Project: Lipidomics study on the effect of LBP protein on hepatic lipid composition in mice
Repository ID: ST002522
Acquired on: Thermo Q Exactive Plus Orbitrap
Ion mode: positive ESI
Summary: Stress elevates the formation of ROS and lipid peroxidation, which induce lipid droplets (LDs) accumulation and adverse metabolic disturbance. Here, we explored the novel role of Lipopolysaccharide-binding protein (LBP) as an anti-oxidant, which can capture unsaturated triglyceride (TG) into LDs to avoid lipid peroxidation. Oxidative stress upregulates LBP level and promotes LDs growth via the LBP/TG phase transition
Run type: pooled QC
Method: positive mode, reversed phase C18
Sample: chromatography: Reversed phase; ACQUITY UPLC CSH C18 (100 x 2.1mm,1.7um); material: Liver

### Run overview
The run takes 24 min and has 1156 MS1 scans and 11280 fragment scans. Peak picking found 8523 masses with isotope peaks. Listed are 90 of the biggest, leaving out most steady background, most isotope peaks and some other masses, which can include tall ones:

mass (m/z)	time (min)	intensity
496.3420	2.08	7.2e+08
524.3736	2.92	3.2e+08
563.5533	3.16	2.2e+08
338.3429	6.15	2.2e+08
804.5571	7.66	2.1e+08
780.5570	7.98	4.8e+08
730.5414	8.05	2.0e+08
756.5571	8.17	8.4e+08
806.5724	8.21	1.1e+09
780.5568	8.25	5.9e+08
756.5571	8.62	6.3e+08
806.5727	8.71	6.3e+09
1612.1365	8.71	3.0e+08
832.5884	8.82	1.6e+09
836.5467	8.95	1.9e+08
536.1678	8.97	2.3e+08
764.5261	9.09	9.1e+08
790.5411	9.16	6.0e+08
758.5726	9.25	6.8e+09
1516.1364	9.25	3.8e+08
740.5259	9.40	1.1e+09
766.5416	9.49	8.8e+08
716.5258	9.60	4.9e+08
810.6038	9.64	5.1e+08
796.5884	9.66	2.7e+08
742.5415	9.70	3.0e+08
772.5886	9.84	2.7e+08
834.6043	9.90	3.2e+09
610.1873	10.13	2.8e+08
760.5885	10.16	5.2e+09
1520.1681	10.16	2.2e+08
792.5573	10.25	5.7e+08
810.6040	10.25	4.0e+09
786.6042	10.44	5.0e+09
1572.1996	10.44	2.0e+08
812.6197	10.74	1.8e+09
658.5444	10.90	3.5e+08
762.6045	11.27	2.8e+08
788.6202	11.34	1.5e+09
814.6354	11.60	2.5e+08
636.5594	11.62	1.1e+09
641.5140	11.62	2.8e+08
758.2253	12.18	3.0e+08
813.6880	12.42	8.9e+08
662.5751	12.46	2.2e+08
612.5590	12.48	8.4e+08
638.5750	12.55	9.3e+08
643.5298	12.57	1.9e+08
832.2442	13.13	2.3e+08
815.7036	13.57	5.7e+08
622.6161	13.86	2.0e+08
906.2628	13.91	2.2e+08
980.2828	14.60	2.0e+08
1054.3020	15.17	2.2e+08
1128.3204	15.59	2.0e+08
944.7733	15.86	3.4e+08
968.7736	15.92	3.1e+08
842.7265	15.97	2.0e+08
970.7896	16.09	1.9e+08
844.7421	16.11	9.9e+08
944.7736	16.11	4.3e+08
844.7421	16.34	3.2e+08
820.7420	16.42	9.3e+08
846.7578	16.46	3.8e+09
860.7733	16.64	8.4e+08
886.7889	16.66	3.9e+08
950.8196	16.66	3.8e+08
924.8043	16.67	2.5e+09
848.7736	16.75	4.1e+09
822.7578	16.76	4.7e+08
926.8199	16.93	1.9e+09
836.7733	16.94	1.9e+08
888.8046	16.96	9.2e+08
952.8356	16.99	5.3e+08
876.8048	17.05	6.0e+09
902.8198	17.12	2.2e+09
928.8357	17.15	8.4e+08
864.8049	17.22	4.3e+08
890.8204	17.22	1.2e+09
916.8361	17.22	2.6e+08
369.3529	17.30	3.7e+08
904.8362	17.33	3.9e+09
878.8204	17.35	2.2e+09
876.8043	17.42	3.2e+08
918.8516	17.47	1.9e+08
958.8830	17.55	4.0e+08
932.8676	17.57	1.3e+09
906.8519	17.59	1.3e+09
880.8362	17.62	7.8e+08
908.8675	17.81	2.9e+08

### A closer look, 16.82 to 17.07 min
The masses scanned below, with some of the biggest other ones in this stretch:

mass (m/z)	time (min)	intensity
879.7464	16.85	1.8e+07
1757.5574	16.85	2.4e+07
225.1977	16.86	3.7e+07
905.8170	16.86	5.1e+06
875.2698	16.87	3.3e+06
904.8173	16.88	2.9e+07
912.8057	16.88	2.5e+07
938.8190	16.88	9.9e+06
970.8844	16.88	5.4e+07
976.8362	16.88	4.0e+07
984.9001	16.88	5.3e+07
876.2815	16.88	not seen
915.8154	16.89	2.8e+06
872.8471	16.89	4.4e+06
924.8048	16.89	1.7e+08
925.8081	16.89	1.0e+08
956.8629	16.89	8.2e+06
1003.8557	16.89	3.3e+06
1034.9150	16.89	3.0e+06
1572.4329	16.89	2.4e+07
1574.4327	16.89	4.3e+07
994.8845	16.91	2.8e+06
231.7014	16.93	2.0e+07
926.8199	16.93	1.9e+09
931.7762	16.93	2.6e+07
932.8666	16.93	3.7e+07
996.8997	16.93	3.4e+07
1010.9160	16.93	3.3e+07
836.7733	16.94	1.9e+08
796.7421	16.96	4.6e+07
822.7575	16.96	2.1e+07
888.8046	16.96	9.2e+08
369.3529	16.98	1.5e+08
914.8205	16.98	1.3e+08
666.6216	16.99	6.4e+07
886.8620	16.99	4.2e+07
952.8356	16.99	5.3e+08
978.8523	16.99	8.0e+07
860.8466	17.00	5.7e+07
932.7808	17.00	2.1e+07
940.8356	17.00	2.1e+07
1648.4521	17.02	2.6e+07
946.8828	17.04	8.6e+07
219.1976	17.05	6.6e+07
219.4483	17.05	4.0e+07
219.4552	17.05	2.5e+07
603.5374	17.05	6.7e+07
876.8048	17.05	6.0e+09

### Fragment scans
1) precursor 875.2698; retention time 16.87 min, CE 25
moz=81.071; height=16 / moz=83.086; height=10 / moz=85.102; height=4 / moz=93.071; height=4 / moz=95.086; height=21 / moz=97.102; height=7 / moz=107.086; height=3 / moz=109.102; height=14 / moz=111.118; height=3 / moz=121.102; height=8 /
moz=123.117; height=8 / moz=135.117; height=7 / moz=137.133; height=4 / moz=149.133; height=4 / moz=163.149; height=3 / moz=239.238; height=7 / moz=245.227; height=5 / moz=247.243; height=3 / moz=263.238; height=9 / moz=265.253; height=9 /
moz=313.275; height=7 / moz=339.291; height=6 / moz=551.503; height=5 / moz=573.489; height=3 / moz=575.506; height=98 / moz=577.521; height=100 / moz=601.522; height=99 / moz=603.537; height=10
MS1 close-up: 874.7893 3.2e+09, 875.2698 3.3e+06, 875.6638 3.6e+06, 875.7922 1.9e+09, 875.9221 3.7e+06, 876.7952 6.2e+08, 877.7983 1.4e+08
Fragments with one fitting formula: 123.117 C9H15+, 109.102 C8H13+, 95.086 C7H11+, 83.086 C6H11+, 81.071 C6H9+. The spectrum may be mixed.

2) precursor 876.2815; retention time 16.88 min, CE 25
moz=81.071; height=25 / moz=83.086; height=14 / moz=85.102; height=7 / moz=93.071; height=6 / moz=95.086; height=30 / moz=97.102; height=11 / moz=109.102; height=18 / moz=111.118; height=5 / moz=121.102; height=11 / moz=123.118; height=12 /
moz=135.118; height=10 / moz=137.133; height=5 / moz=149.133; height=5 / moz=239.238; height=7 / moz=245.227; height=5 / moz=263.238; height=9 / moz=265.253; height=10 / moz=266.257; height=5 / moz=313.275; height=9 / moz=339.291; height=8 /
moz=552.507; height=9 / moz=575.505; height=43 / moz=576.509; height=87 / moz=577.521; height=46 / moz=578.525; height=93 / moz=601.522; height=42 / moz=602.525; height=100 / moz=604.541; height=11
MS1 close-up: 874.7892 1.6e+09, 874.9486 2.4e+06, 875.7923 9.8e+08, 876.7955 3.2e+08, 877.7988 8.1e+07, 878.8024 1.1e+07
Fragments with one fitting formula: 123.118 C9H15+, 109.102 C8H13+, 95.086 C7H11+, 83.086 C6H11+, 81.071 C6H9+.

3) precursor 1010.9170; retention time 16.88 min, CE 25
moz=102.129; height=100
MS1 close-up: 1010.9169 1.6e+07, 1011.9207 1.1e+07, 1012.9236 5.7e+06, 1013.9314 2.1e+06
Best ion formula, uncertain: C65H120NO6+. A better scan would help confirm this.

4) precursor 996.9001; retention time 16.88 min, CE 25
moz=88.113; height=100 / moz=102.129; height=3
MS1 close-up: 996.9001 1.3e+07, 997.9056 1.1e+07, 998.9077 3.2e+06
Best ion formula, uncertain: C64H118NO6+.

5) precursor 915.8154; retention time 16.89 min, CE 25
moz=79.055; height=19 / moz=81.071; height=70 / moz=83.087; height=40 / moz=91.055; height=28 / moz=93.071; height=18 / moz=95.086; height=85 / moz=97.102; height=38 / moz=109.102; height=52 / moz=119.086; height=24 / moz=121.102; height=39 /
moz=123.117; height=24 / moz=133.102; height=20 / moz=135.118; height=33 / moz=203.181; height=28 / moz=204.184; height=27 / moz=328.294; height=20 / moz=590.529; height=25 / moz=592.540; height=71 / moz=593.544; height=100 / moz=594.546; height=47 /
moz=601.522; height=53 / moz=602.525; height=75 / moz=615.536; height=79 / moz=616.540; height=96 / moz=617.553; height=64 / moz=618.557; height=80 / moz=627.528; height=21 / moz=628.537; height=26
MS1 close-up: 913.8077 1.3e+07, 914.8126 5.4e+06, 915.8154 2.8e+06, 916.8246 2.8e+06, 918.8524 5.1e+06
Best ion formula, uncertain: C57H107N2O6+. This ion alone may not settle the call.

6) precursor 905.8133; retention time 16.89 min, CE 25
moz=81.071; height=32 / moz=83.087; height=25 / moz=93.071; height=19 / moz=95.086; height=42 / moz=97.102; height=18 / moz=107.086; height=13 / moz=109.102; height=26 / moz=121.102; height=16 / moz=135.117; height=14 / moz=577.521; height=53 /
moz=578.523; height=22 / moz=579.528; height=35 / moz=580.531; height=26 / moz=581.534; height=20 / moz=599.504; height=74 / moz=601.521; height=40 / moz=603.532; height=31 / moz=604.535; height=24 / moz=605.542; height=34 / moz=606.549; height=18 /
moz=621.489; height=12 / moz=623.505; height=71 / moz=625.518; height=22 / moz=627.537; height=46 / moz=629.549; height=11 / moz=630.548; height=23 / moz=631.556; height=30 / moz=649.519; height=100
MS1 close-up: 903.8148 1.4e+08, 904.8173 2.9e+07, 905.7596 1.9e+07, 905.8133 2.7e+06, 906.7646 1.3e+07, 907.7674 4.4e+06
Fragments with one fitting formula: 109.102 C8H13+, 95.086 C7H11+, 93.071 C7H9+, 83.087 C6H11+, 81.071 C6H9+. The spectrum may be mixed.

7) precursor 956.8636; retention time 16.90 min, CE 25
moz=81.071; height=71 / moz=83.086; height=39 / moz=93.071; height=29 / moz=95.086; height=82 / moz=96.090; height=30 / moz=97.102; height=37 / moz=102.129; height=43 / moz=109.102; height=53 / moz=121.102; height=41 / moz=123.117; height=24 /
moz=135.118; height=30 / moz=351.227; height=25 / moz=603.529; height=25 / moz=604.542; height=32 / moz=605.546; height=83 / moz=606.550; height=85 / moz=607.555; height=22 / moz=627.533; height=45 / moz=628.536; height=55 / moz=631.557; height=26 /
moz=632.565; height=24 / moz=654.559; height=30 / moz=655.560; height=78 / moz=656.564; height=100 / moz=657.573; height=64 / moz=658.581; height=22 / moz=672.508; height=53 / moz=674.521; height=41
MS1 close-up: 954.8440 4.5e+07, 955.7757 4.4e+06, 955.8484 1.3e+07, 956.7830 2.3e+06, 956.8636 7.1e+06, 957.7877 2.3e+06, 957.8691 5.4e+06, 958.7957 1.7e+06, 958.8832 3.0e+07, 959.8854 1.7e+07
Best ion formula, uncertain: C61H112NO6+. The selected precursor is its M+2 isotope peak.

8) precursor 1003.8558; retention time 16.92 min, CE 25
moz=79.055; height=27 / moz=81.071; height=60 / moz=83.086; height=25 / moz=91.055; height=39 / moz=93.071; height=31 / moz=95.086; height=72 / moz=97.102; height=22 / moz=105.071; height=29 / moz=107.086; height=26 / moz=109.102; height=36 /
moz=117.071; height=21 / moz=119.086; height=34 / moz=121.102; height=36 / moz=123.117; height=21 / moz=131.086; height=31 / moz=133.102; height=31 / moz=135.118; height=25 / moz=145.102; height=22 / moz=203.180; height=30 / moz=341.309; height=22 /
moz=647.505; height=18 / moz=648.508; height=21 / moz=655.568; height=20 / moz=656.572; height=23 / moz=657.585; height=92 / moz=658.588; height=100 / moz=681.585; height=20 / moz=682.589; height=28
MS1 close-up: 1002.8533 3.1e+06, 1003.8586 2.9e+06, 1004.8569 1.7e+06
The ion is C65H112NO6+. Class: Glycerolipids. The selected precursor is its M+1 isotope peak.

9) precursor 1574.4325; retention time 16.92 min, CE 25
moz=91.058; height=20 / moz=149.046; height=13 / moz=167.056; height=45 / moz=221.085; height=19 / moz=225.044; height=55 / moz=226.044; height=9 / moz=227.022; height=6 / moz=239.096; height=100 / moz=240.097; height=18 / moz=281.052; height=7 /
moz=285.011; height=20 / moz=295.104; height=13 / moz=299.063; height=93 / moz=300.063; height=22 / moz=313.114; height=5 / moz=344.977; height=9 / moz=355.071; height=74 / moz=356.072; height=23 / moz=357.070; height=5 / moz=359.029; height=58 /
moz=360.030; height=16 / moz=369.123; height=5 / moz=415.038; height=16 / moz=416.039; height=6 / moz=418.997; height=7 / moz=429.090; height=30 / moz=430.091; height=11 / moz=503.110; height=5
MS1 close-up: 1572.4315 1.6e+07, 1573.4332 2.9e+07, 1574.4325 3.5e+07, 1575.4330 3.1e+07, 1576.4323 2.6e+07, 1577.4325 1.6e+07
Reads as siloxane background ion.

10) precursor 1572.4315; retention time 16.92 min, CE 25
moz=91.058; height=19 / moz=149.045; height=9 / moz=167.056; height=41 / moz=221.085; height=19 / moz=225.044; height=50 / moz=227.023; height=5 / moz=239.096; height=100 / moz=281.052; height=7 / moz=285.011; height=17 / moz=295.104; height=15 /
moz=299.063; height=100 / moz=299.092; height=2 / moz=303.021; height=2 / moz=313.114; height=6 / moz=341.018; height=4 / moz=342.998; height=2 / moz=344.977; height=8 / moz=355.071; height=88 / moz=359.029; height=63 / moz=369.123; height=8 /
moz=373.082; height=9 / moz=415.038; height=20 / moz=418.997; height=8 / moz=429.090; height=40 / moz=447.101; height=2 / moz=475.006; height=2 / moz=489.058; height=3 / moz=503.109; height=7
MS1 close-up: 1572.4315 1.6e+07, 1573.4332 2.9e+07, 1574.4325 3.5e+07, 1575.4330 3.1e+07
Reads as siloxane background ion.

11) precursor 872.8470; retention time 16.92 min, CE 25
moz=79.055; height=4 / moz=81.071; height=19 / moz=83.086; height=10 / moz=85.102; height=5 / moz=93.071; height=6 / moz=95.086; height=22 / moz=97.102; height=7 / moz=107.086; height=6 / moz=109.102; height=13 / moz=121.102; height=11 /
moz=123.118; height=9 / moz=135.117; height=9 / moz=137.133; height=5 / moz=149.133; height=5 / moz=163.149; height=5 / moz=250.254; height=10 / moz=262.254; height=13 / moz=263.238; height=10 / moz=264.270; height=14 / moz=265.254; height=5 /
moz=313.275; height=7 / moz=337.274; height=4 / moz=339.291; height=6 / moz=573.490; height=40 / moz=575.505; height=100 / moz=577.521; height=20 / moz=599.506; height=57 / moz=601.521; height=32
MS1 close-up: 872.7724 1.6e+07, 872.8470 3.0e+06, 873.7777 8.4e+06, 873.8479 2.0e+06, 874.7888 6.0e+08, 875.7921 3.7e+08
Fragments with one fitting formula: 135.117 C10H15+, 109.102 C8H13+, 95.086 C7H11+, 83.086 C6H11+, 81.071 C6H9+. The spectrum may be mixed.

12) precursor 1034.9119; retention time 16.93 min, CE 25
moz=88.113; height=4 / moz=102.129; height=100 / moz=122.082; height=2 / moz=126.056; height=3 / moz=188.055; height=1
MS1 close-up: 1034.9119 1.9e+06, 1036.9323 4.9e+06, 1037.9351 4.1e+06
Best ion formula, uncertain: C65H121NNaO6+. This ion alone may not settle the call.

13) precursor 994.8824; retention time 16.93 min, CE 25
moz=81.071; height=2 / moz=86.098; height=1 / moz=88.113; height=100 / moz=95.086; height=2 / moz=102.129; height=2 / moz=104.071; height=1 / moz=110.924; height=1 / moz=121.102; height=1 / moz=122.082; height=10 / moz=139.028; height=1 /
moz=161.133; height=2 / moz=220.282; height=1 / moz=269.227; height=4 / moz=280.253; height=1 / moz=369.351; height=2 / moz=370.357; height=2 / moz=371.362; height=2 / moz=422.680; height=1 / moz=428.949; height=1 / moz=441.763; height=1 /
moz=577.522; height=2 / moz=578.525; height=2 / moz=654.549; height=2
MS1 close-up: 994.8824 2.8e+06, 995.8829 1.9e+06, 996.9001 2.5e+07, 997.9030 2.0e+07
Best ion formula, uncertain: C62H117NNaO6+. This ion alone may not settle the call.

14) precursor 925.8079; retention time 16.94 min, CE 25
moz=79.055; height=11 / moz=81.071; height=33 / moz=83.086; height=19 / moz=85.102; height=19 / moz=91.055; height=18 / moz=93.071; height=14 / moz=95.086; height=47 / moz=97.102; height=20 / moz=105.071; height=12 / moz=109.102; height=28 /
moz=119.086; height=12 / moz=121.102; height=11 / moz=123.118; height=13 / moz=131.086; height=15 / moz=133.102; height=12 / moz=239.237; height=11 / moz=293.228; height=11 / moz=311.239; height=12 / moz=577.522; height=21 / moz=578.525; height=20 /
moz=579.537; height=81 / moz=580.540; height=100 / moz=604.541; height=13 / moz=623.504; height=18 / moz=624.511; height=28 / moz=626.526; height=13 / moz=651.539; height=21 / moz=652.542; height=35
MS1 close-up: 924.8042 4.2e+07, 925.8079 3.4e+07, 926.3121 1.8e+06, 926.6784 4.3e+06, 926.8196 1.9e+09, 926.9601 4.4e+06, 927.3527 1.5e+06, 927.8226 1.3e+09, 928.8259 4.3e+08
The ion is C59H106NO6+. Class: Glycerolipids. The selected precursor is its M+1 isotope peak.

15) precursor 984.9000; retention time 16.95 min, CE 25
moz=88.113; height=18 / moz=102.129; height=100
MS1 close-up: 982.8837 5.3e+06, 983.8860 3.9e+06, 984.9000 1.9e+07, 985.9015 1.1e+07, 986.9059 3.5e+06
Best ion formula, uncertain: C63H118NO6+. A better scan would help confirm this.

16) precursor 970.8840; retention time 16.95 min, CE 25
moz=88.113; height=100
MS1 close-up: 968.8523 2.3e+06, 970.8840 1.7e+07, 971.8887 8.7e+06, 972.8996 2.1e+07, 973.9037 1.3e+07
Best ion formula, uncertain: C62H116NO6+. A better scan would help confirm this.

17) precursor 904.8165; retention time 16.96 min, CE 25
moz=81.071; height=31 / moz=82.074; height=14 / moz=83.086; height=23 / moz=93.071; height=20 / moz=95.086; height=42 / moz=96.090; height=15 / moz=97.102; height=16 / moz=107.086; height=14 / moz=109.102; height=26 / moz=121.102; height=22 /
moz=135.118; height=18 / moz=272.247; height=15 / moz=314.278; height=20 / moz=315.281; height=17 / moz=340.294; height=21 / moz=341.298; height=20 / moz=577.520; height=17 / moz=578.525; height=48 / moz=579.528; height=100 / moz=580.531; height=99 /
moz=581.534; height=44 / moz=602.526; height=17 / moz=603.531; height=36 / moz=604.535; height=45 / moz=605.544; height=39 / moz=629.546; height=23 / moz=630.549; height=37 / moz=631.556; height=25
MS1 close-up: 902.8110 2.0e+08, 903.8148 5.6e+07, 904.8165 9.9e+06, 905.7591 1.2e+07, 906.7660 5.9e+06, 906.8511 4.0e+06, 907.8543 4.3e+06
Fragments with one fitting formula: 109.102 C8H13+, 95.086 C7H11+, 93.071 C7H9+, 83.086 C6H11+, 81.071 C6H9+.

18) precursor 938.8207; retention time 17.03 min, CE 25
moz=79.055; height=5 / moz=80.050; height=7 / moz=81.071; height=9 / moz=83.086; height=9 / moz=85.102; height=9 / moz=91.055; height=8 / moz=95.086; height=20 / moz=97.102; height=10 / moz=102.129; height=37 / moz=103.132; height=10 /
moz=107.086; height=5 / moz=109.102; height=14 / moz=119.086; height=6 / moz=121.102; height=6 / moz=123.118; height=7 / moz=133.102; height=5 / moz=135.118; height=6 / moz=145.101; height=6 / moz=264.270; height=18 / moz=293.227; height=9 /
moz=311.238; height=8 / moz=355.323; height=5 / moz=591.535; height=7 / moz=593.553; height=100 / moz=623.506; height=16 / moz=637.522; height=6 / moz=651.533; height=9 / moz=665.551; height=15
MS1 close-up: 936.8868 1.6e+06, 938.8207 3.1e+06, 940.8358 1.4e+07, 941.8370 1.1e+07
The ion is C60H108NO6+. Class: Glycerolipids.

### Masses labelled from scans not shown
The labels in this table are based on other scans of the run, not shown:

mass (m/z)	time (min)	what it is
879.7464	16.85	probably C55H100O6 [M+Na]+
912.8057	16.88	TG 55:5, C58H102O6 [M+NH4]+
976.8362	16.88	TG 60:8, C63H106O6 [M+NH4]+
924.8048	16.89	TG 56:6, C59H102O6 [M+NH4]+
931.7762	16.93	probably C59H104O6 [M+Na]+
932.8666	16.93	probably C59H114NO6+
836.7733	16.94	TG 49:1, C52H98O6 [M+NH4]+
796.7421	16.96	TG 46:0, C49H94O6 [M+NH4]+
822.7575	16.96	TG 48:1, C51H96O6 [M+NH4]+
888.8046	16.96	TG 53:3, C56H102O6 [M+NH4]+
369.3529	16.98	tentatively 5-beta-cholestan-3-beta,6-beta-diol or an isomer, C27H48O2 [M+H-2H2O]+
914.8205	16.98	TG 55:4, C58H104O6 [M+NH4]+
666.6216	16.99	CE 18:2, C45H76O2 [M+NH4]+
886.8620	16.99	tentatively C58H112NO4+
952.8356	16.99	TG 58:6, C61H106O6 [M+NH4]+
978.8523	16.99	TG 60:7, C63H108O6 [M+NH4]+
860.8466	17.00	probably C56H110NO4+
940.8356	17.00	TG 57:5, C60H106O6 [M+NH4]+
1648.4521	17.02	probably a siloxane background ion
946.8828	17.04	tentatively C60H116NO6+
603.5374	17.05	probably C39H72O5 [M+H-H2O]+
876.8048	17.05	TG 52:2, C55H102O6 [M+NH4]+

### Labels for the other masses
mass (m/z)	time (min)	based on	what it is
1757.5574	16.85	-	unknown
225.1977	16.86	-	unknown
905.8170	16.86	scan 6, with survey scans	probably an isotope peak of 900.8045
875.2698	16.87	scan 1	unknown
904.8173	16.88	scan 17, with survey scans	probably an isotope peak of 900.8045
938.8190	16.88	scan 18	C60H108NO6+
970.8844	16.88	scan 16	tentatively C62H116NO6+
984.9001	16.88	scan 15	tentatively C63H118NO6+
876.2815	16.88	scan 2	unknown
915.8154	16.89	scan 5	tentatively C57H107N2O6+
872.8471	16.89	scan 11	unknown
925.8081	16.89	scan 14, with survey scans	probably an isotope peak of 924.8048
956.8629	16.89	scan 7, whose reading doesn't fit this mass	unknown
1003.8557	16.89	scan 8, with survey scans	probably an isotope peak of 1002.8537
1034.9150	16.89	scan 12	tentatively C65H121NNaO6+
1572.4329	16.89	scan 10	probably a siloxane background ion
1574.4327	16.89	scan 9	probably a siloxane background ion
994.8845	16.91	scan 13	tentatively C62H117NNaO6+
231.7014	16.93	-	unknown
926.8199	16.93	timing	probably [M+NH4]+ of the molecule that gives 931.7762 (C59H104O6)
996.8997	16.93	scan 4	tentatively C64H118NO6+
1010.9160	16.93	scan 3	tentatively C65H120NO6+
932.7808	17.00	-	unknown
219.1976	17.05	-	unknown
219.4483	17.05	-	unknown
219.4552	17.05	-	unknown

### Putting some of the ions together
- At 16.93 min, 2 masses probably come from one molecule, C59H104O6: 931.7762 [M+Na]+ and 926.8199 [M+NH4]+.